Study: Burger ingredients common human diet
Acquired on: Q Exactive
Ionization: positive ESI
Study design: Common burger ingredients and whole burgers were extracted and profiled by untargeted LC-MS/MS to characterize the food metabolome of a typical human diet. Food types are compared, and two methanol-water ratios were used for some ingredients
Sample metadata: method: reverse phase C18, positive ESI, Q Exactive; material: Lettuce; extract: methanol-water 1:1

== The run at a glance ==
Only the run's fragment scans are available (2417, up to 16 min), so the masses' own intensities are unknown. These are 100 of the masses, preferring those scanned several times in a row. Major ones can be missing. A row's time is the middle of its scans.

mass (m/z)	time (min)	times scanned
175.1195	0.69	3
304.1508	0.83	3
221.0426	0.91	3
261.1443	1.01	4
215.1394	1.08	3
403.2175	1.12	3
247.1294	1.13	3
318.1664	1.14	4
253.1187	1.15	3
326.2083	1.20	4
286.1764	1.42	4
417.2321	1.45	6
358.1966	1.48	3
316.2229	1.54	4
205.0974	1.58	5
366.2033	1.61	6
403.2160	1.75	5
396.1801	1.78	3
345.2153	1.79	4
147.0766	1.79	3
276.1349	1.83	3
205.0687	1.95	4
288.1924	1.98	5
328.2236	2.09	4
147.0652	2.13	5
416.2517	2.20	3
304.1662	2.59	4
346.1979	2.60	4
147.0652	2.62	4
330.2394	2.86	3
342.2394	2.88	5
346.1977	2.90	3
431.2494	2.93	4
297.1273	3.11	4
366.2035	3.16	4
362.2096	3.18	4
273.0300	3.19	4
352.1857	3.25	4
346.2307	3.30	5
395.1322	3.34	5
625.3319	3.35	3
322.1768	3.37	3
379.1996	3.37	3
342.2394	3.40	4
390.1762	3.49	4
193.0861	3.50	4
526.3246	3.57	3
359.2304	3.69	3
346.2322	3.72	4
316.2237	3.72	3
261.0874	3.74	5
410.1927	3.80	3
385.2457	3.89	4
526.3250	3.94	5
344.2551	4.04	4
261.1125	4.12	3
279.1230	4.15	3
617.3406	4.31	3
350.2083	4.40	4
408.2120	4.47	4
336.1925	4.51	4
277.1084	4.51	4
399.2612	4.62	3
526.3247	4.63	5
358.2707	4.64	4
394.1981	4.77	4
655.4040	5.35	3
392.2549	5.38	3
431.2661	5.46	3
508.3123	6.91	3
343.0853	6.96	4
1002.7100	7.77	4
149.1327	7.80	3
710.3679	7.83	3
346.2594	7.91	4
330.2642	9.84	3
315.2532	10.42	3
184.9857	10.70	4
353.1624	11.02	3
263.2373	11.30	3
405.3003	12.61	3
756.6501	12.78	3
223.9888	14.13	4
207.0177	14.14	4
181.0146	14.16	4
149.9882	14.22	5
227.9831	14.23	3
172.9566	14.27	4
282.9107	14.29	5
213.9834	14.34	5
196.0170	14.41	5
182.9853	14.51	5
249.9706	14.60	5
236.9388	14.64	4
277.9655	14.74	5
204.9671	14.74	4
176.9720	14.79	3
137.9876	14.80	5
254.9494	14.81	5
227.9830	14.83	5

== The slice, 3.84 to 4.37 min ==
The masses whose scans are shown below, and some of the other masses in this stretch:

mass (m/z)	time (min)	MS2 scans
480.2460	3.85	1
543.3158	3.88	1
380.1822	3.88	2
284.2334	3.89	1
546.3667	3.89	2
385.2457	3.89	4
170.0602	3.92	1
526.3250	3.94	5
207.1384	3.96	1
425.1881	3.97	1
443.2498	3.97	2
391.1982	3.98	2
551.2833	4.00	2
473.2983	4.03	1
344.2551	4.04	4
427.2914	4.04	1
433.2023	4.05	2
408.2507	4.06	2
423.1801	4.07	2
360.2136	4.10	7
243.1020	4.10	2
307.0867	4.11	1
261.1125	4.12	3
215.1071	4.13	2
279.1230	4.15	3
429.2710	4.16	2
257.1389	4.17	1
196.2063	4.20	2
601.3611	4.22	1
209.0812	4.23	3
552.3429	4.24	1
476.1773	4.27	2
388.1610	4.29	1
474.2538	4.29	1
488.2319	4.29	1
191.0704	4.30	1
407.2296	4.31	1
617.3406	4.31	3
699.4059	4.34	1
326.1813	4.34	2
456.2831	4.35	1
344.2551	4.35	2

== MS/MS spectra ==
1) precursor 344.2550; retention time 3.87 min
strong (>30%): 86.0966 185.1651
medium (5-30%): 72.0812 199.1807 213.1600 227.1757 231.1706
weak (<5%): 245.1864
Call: [M+H]+ of C17H33N3O4; a weak lead is Val-Leu-Ile, CCC(C)C(NC(=O)C(CC(C)C)NC(=O)C(N)C(C)C)C(=O)O or something close to it. Likely class: Polypeptides.
Assigned peaks:
  m/z 231.1706 C11H23N2O3+
  m/z 227.1757 C12H23N2O2+
  m/z 213.1600 C11H21N2O2+
  m/z 199.1807 C11H23N2O+
  m/z 185.1651 C10H21N2O+
  m/z 86.0966 C5H12N+
  m/z 72.0812 C4H10N+

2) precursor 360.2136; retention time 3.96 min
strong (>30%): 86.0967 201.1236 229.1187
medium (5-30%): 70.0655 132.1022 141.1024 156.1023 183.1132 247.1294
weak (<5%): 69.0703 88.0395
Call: Ion C16H30N3O6+, likely [M+H]+ of C16H29N3O6; structure open.
Assigned peaks:
  m/z 247.1294 C10H19N2O5+
  m/z 229.1187 C10H17N2O4+
  m/z 201.1236 C9H17N2O3+
  m/z 183.1132 C9H15N2O2+
  m/z 156.1023 C8H14NO2+
  m/z 141.1024 C7H13N2O+
  m/z 132.1022 C6H14NO2+
  m/z 88.0395 C3H6NO2+
  m/z 86.0967 C5H12N+
  m/z 70.0655 C4H8N+
Candidates for C16H29N3O6 [M+H]+, with the chance of each:
  Ile-Asp-Ile, CCC(C)C(N)C(=O)NC(CC(=O)O)C(=O)NC(C(=O)O)C(C)CC: 0.13
  Leu-Asp-Ile, CCC(C)C(NC(=O)C(CC(=O)O)NC(=O)C(N)CC(C)C)C(=O)O: 0.08
  Ile-Asp-Leu, CCC(C)C(N)C(=O)NC(CC(=O)O)C(=O)NC(CC(C)C)C(=O)O: 0.06
  Leu-Asp-Leu, CC(C)CC(N)C(=O)NC(CC(=O)O)C(=O)NC(CC(C)C)C(=O)O: 0.06
  other: 0.67

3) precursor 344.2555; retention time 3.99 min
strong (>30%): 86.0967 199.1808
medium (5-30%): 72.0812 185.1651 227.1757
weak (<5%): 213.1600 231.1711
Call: Ion C17H34N3O4+, likely [M+H]+ of C17H33N3O4; structure open.
Assigned peaks:
  m/z 231.1711 C11H23N2O3+
  m/z 227.1757 C12H23N2O2+
  m/z 213.1600 C11H21N2O2+
  m/z 199.1808 C11H23N2O+
  m/z 185.1651 C10H21N2O+
  m/z 86.0967 C5H12N+
  m/z 72.0812 C4H10N+
Candidates for C17H33N3O4 [M+H]+, with the chance of each:
  Ile-Ile-Val, CCC(C)C(N)C(=O)NC(C(=O)NC(C(=O)O)C(C)C)C(C)CC: 0.18
  Leu-Ile-Val, CCC(C)C(NC(=O)C(N)CC(C)C)C(=O)NC(C(=O)O)C(C)C: 0.07
  Ile-Leu-Val, CCC(C)C(N)C(=O)NC(CC(C)C)C(=O)NC(C(=O)O)C(C)C: 0.07
  Leu-Leu-Val, CC(C)CC(N)C(=O)NC(CC(C)C)C(=O)NC(C(=O)O)C(C)C: 0.05
  other: 0.63

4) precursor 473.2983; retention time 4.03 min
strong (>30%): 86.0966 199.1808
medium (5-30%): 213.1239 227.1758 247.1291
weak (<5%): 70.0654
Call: The ion is C22H41N4O7+.
Assigned peaks:
  m/z 247.1291 C10H19N2O5+
  m/z 227.1758 C12H23N2O2+
  m/z 213.1239 C10H17N2O3+
  m/z 199.1808 C11H23N2O+
  m/z 86.0966 C5H12N+
  m/z 70.0654 C4H8N+

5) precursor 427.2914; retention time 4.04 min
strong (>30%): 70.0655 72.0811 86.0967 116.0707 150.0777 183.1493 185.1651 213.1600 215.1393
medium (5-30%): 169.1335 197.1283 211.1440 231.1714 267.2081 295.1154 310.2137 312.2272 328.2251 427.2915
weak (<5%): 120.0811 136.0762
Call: Ion C21H39N4O5+, likely [M+H]+ of C21H38N4O5; structure open.
Assigned peaks:
  m/z 427.2915 C21H39N4O5+ precursor
  m/z 310.2137 C16H28N3O3+
  m/z 267.2081 C15H27N2O2+
  m/z 231.1714 C11H23N2O3+
  m/z 215.1393 C10H19N2O3+
  m/z 213.1600 C11H21N2O2+
  m/z 211.1440 C11H19N2O2+
  m/z 197.1283 C10H17N2O2+
  m/z 185.1651 C10H21N2O+
  m/z 183.1493 C10H19N2O+
  m/z 169.1335 C9H17N2O+
  m/z 116.0707 C5H10NO2+
  m/z 86.0967 C5H12N+
  m/z 72.0811 C4H10N+
  m/z 70.0655 C4H8N+
Candidates for C21H38N4O5 [M+H]+, with the chance of each:
  CC(C)CC(NC(=O)C(N)C(C)C)C(=O)NC(C(=O)N1CCCC1C(=O)O)C(C)C (in silico): 0.09
  CCC(C)C(NC(=O)C(N)C(C)C)C(=O)NC(C(=O)N1CCCC1C(=O)O)C(C)C (in silico): 0.03
  other: 0.88

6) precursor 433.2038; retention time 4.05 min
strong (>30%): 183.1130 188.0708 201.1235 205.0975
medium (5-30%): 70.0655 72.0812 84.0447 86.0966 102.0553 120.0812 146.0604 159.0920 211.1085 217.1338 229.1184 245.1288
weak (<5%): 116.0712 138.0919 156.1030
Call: Low-mass fragments fit 159.0920 C10H11N2+, 120.0812 C8H10N+, 102.0553 C4H8NO2+, 86.0966 C5H12N+, 84.0447 C4H6NO+, 72.0812 C4H10N+, 70.0655 C4H8N+. Possible markers: 159.0920 (tryptophan immonium), 70.0655 (proline immonium).

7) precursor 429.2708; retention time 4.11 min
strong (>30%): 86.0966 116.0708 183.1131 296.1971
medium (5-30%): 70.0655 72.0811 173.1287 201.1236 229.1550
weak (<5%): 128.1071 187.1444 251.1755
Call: Ion C20H37N4O6+, likely [M+H]+ of C20H36N4O6; structure open.
Assigned peaks:
  m/z 296.1971 C15H26N3O3+
  m/z 229.1550 C11H21N2O3+
  m/z 201.1236 C9H17N2O3+
  m/z 187.1444 C9H19N2O2+
  m/z 183.1131 C9H15N2O2+
  m/z 173.1287 C8H17N2O2+
  m/z 128.1071 C7H14NO+
  m/z 116.0708 C5H10NO2+
  m/z 86.0966 C5H12N+
  m/z 72.0811 C4H10N+
  m/z 70.0655 C4H8N+

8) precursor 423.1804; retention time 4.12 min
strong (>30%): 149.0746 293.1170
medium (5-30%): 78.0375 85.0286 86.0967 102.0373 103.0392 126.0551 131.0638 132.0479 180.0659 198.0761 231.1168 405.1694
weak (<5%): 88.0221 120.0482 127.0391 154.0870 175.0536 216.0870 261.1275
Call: Ion C17H31N2O8S+, likely [M+H]+ of C17H30N2O8S; structure open.
Assigned peaks:
  m/z 405.1694 C17H29N2O7S+ (loss of H2O)
  m/z 293.1170 C11H21N2O5S+
  m/z 261.1275 C11H21N2O3S+
  m/z 231.1168 C10H19N2O2S+
  m/z 198.0761 C9H12NO4+
  m/z 180.0659 C9H10NO3+
  m/z 149.0746 C5H13N2OS+
  m/z 132.0479 C5H10NOS+
  m/z 131.0638 C5H11N2S+
  m/z 127.0391 C6H7O3+
  m/z 126.0551 C6H8NO2+
  m/z 120.0482 C4H10NOS+
  m/z 103.0392 C4H7O3+
  m/z 102.0373 C4H8NS+
  m/z 86.0967 C5H12N+
  m/z 85.0286 C4H5O2+
  m/z 78.0375 C2H8NS+
Candidates for C17H30N2O8S [M+H]+, with the chance of each:
  CC(C)(CO)C(O)C(=O)NCCC(=O)NCCSC(=O)CC(O)CCC(=O)O: 0.11
  CC(O)(CC(=O)O)CC(=O)SCCNC(=O)CCNC(=O)C(O)C(C)(C)CO (in silico): 0.05
  other: 0.84

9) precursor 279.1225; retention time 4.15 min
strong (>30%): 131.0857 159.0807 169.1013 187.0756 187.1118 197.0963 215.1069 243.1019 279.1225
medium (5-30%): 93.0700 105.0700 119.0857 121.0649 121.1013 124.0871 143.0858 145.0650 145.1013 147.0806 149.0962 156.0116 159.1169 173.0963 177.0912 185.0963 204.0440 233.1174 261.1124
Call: Ion C15H19O5+, likely [M+H]+ of C15H18O5; structure open. Likely class: Prenol lipids.
Assigned peaks:
  m/z 279.1225 C15H19O5+ precursor
  m/z 261.1124 C15H17O4+ (loss of H2O)
  m/z 243.1019 C15H15O3+ (loss of 2 H2O)
  m/z 233.1174 C14H17O3+ (loss of CH2O2)
  m/z 215.1069 C14H15O2+ (loss of CH2O2 + H2O)
  m/z 197.0963 C14H13O+
  m/z 187.1118 C13H15O+ (loss of C2H4O4)
  m/z 187.0756 C12H11O2+ (loss of C3H8O3)
  m/z 185.0963 C13H13O+ (loss of C2H6O4)
  m/z 177.0912 C11H13O2+
  m/z 173.0963 C12H13O+
  m/z 169.1013 C13H13+
  m/z 159.1169 C12H15+
  m/z 159.0807 C11H11O+
  m/z 149.0962 C10H13O+
  m/z 147.0806 C10H11O+
  m/z 145.1013 C11H13+
  m/z 145.0650 C10H9O+
  m/z 143.0858 C11H11+
  m/z 131.0857 C10H11+
  m/z 121.1013 C9H13+
  m/z 121.0649 C8H9O+
  m/z 119.0857 C9H11+
  m/z 105.0700 C8H9+
  m/z 93.0700 C7H9+

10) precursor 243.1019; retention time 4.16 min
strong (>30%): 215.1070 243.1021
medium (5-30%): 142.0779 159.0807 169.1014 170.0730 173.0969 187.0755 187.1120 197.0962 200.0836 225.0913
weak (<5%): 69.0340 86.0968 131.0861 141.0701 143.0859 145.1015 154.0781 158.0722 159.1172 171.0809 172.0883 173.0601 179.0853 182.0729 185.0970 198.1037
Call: Elutes with scan 9, and together they fit one molecule, C15H18O5, as [M+H]+ there and [M+H-2H2O]+ here. The ion is then C15H15O3+.
Assigned peaks:
  m/z 243.1021 C15H15O3+ precursor
  m/z 225.0913 C15H13O2+ (loss of H2O)
  m/z 215.1070 C14H15O2+ (loss of CO)
  m/z 200.0836 C13H12O2+•
  m/z 197.0962 C14H13O+ (loss of CH2O2)
  m/z 187.1120 C13H15O+ (loss of C2O2)
  m/z 187.0755 C12H11O2+ (loss of C3H4O)
  m/z 185.0970 C13H13O+ (loss of C2H2O2)
  m/z 179.0853 C14H11+ (loss of CH2O2 + H2O)
  m/z 173.0969 C12H13O+ (loss of C3H2O2)
  m/z 173.0601 C11H9O2+ (loss of C4H6O)
  m/z 171.0809 C12H11O+ (loss of C3H4O2)
  m/z 170.0730 C12H10O+•
  m/z 169.1014 C13H13+ (loss of C2H2O3)
  m/z 159.1172 C12H15+ (loss of C3O3)
  m/z 159.0807 C11H11O+ (loss of C4H4O2)
  m/z 145.1015 C11H13+ (loss of C4H2O3)
  m/z 143.0859 C11H11+
  m/z 142.0779 C11H10+•
  m/z 141.0701 C11H9+
  m/z 131.0861 C10H11+
  m/z 69.0340 C4H5O+

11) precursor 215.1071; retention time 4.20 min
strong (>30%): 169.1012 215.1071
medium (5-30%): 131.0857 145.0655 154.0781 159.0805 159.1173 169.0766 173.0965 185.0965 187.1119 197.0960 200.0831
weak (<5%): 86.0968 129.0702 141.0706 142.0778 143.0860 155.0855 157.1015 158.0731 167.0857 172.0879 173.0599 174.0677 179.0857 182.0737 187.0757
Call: The ion is C14H15O2+.
Assigned peaks:
  m/z 215.1071 C14H15O2+ precursor
  m/z 200.0831 C13H12O2+•
  m/z 197.0960 C14H13O+ (loss of H2O)
  m/z 187.1119 C13H15O+ (loss of CO)
  m/z 187.0757 C12H11O2+ (loss of C2H4)
  m/z 185.0965 C13H13O+ (loss of CH2O)
  m/z 179.0857 C14H11+ (loss of 2 H2O)
  m/z 174.0677 C11H10O2+•
  m/z 173.0965 C12H13O+ (loss of C2H2O)
  m/z 173.0599 C11H9O2+ (loss of C3H6)
  m/z 172.0879 C12H12O+•
  m/z 169.1012 C13H13+ (loss of CH2O2)
  m/z 167.0857 C13H11+ (loss of CH4O2)
  m/z 159.1173 C12H15+ (loss of C2O2)
  m/z 159.0805 C11H11O+ (loss of C3H4O)
  m/z 158.0731 C11H10O+•
  m/z 157.1015 C12H13+ (loss of C2H2O2)
  m/z 155.0855 C12H11+ (loss of C2H4O2)
  m/z 154.0781 C12H10+•
  m/z 145.0655 C10H9O+ (loss of C4H6O)
  m/z 143.0860 C11H11+ (loss of C3H4O2)
  m/z 142.0778 C11H10+•
  m/z 141.0706 C11H9+ (loss of C3H6O2)
  m/z 131.0857 C10H11+ (loss of C4H4O2)
  m/z 129.0702 C10H9+ (loss of C4H6O2)

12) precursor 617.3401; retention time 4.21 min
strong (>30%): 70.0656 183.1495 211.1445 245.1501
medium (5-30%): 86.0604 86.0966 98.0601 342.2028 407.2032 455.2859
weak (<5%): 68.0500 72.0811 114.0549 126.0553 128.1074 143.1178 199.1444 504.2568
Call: Ion C28H49N4O11+, likely [M+H]+ of C28H48N4O11; structure open.
Assigned peaks:
  m/z 504.2568 C22H38N3O10+
  m/z 407.2032 C17H31N2O9+
  m/z 342.2028 C16H28N3O5+
  m/z 245.1501 C11H21N2O4+
  m/z 211.1445 C11H19N2O2+
  m/z 199.1444 C10H19N2O2+
  m/z 183.1495 C10H19N2O+
  m/z 143.1178 C7H15N2O+
  m/z 126.0553 C6H8NO2+
  m/z 98.0601 C5H8NO+
  m/z 86.0966 C5H12N+
  m/z 86.0604 C4H8NO+
  m/z 72.0811 C4H10N+
  m/z 70.0656 C4H8N+

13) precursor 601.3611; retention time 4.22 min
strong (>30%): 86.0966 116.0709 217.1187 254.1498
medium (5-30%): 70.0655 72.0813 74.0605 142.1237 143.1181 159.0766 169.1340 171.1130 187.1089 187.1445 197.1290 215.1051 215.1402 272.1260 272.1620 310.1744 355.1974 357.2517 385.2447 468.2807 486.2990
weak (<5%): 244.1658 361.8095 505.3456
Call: Low-mass fragments fit 171.1130 C8H15N2O2+, 169.1340 C9H17N2O+, 159.0766 C6H11N2O3+, 143.1181 C7H15N2O+, 116.0709 C5H10NO2+, 86.0966 C5H12N+, 74.0605 C3H8NO+, 72.0813 C4H10N+, 70.0655 C4H8N+. Possible markers: 86.0966 (leucine or isoleucine immonium), 70.0655 (proline immonium).

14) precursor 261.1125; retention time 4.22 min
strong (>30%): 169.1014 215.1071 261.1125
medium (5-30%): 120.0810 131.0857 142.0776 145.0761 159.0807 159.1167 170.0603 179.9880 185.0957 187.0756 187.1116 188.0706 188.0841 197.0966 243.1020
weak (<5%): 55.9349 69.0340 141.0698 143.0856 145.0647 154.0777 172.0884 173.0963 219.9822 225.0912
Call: Comes out with scan 9, and together they fit one molecule, C15H18O5, as [M+H]+ there and [M+H-H2O]+ here. The ion is then C15H17O4+.
Assigned peaks:
  m/z 261.1125 C15H17O4+ precursor
  m/z 243.1020 C15H15O3+ (loss of H2O)
  m/z 225.0912 C15H13O2+ (loss of 2 H2O)
  m/z 215.1071 C14H15O2+ (loss of CH2O2)
  m/z 197.0966 C14H13O+ (loss of CH2O2 + H2O)
  m/z 188.0841 C12H12O2+•
  m/z 187.1116 C13H15O+ (loss of C2H2O3)
  m/z 187.0756 C12H11O2+ (loss of C3H6O2)
  m/z 185.0957 C13H13O+ (loss of C2H4O3)
  m/z 173.0963 C12H13O+ (loss of C3H4O3)
  m/z 169.1014 C13H13+ (loss of C2H4O4)
  m/z 159.1167 C12H15+
  m/z 159.0807 C11H11O+
  m/z 145.0647 C10H9O+
  m/z 143.0856 C11H11+
  m/z 142.0776 C11H10+•
  m/z 141.0698 C11H9+
  m/z 131.0857 C10H11+
  m/z 69.0340 C4H5O+

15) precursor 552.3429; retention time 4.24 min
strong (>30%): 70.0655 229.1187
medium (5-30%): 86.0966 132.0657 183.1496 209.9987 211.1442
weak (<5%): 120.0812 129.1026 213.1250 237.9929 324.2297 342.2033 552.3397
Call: Ion C27H46N5O7+, likely [M+H]+ of C27H45N5O7; structure open. Likely class: Polypeptides.
Assigned peaks:
  m/z 552.3397 C27H46N5O7+ precursor
  m/z 229.1187 C10H17N2O4+
  m/z 211.1442 C11H19N2O2+
  m/z 183.1496 C10H19N2O+
  m/z 132.0657 C5H10NO3+
  m/z 129.1026 C6H13N2O+
  m/z 120.0812 C8H10N+
  m/z 86.0966 C5H12N+
  m/z 70.0655 C4H8N+

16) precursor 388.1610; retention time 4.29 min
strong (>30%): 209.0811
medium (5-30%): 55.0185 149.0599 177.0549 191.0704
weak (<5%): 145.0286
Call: [M+NH4]+ of C17H22O9; a weak lead is sinapaldehyde glucoside, COc1cc(C=CC=O)cc(OC)c1OC1OC(CO)C(O)C(O)C1O or something close to it. Likely class: Organooxygen compounds.
Assigned peaks:
  m/z 209.0811 C11H13O4+
  m/z 191.0704 C11H11O3+
  m/z 177.0549 C10H9O3+
  m/z 149.0599 C9H9O2+
  m/z 55.0185 C3H3O+

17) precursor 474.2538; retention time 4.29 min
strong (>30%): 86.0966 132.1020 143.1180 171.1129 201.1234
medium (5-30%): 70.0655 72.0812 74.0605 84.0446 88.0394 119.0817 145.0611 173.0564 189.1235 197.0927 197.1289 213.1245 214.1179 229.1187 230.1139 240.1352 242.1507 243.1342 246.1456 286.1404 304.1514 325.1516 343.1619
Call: Ion C20H36N5O8+, likely [M+H]+ of C20H35N5O8; structure open.
Assigned peaks:
  m/z 343.1619 C14H23N4O6+
  m/z 325.1516 C14H21N4O5+
  m/z 304.1514 C12H22N3O6+
  m/z 286.1404 C12H20N3O5+
  m/z 246.1456 C10H20N3O4+
  m/z 243.1342 C11H19N2O4+
  m/z 242.1507 C11H20N3O3+
  m/z 240.1352 C11H18N3O3+
  m/z 230.1139 C9H16N3O4+
  m/z 229.1187 C10H17N2O4+
  m/z 214.1179 C9H16N3O3+
  m/z 213.1245 C10H17N2O3+
  m/z 201.1234 C9H17N2O3+
  m/z 197.1289 C10H17N2O2+
  m/z 197.0927 C9H13N2O3+
  m/z 189.1235 C8H17N2O3+
  m/z 173.0564 C6H9N2O4+
  m/z 171.1129 C8H15N2O2+
  m/z 145.0611 C5H9N2O3+
  m/z 143.1180 C7H15N2O+
  m/z 132.1020 C6H14NO2+
  m/z 119.0817 C4H11N2O2+
  m/z 88.0394 C3H6NO2+
  m/z 86.0966 C5H12N+
  m/z 84.0446 C4H6NO+
  m/z 74.0605 C3H8NO+
  m/z 72.0812 C4H10N+
  m/z 70.0655 C4H8N+

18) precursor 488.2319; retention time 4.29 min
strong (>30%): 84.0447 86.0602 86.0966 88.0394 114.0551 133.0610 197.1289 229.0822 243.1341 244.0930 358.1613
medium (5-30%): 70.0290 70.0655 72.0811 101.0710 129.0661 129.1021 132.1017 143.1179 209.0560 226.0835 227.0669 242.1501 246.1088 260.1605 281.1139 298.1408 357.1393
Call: Low-mass fragments fit 143.1179 C7H15N2O+, 132.1017 C6H14NO2+, 129.1021 C6H13N2O+, 129.0661 C5H9N2O2+, 114.0551 C5H8NO2+, 101.0710 C4H9N2O+, 88.0394 C3H6NO2+, 86.0966 C5H12N+, 86.0602 C4H8NO+, 84.0447 C4H6NO+, 72.0811 C4H10N+, 70.0655 C4H8N+, 70.0290 C3H4NO+. Possible markers: 86.0966 (leucine or isoleucine immonium), 84.0447 (glutamate or glutamine fragment), 70.0655 (proline immonium).

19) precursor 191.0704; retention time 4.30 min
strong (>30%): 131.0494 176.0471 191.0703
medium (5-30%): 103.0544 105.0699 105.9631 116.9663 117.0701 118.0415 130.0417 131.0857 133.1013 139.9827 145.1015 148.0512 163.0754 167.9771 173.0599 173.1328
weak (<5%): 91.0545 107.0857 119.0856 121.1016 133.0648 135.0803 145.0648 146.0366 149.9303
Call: The ion is C11H11O3+.
Assigned peaks:
  m/z 191.0703 C11H11O3+ precursor
  m/z 176.0471 C10H8O3+•
  m/z 173.0599 C11H9O2+ (loss of H2O)
  m/z 163.0754 C10H11O2+ (loss of CO)
  m/z 148.0512 C9H8O2+•
  m/z 145.0648 C10H9O+ (loss of CH2O2)
  m/z 135.0803 C9H11O+ (loss of C2O2)
  m/z 133.0648 C9H9O+ (loss of C2H2O2)
  m/z 131.0494 C9H7O+ (loss of C2H4O2)
  m/z 130.0417 C9H6O+•
  m/z 119.0856 C9H11+ (loss of C2O3)
  m/z 118.0415 C8H6O+•
  m/z 117.0701 C9H9+ (loss of C2H2O3)
  m/z 107.0857 C8H11+ (loss of C3O3)
  m/z 105.0699 C8H9+ (loss of C3H2O3)
  m/z 103.0544 C8H7+ (loss of C3H4O3)
  m/z 91.0545 C7H7+

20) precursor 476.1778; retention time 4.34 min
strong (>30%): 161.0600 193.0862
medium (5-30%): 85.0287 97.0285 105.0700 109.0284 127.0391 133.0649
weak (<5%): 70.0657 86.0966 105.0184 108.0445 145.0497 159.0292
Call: Ion C20H30NO12+, likely [M+NH4]+ of C20H26O12; structure open. Likely class: Organooxygen compounds.
Assigned peaks:
  m/z 193.0862 C11H13O3+
  m/z 161.0600 C10H9O2+
  m/z 133.0649 C9H9O+
  m/z 127.0391 C6H7O3+
  m/z 109.0284 C6H5O2+
  m/z 105.0700 C8H9+
  m/z 97.0285 C5H5O2+
  m/z 85.0287 C4H5O2+
Candidates for C20H26O12 [M+NH4]+, with the chance of each:
  COc1cc(C=CCO)cc(OC)c1OC1OC(COC(=O)CC(=O)O)C(O)C(O)C1O (in silico): 0.20
  other: 0.80

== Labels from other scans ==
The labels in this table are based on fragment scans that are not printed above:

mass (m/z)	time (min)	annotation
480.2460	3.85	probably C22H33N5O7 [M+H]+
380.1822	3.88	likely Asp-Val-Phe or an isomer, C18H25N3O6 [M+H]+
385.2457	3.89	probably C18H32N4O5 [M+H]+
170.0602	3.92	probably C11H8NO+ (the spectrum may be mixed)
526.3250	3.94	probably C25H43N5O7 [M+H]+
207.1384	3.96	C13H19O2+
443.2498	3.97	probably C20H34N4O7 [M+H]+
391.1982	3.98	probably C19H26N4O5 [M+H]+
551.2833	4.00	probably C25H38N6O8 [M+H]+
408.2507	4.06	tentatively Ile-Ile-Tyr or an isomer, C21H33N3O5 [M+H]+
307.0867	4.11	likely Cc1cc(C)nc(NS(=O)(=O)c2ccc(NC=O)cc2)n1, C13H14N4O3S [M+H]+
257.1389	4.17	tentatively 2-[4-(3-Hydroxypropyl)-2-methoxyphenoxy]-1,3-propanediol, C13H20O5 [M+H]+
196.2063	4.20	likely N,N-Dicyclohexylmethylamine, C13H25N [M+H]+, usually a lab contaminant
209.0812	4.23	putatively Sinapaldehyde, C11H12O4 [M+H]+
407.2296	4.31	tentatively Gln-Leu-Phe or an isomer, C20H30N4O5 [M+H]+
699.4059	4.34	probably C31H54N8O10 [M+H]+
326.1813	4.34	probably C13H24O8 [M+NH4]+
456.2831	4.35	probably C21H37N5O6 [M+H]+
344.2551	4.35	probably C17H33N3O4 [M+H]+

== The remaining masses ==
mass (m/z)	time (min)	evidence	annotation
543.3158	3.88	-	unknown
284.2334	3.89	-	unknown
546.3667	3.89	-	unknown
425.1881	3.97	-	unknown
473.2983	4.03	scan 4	C22H41N4O7+
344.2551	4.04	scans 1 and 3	tentatively Val-Leu-Ile or an isomer, C17H33N3O4 [M+H]+
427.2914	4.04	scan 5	probably C21H38N4O5 [M+H]+
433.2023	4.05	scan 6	unknown
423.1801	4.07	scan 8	probably C17H30N2O8S [M+H]+
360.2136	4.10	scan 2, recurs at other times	probably C16H29N3O6 [M+H]+ (perhaps background, or a peak's tail)
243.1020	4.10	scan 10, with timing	probably [M+H-2H2O]+ of the molecule that gives 279.1230 (C15H18O5)
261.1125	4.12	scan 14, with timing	probably [M+H-H2O]+ of the molecule that gives 279.1230 (C15H18O5)
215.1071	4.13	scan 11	C14H15O2+
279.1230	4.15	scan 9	probably C15H18O5 [M+H]+
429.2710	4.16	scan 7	probably C20H36N4O6 [M+H]+
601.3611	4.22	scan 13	unknown
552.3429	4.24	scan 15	probably C27H45N5O7 [M+H]+
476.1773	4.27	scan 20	probably C20H26O12 [M+NH4]+
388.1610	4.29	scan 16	tentatively sinapaldehyde glucoside or an isomer, C17H22O9 [M+NH4]+
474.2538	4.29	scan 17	probably C20H35N5O8 [M+H]+
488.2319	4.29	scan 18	unknown
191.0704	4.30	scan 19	C11H11O3+
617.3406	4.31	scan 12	probably C28H48N4O11 [M+H]+

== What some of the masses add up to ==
- At 4.15 min, 3 masses probably come from one molecule, C15H18O5: 279.1230 [M+H]+, 261.1125 [M+H-H2O]+ and 243.1020 [M+H-2H2O]+.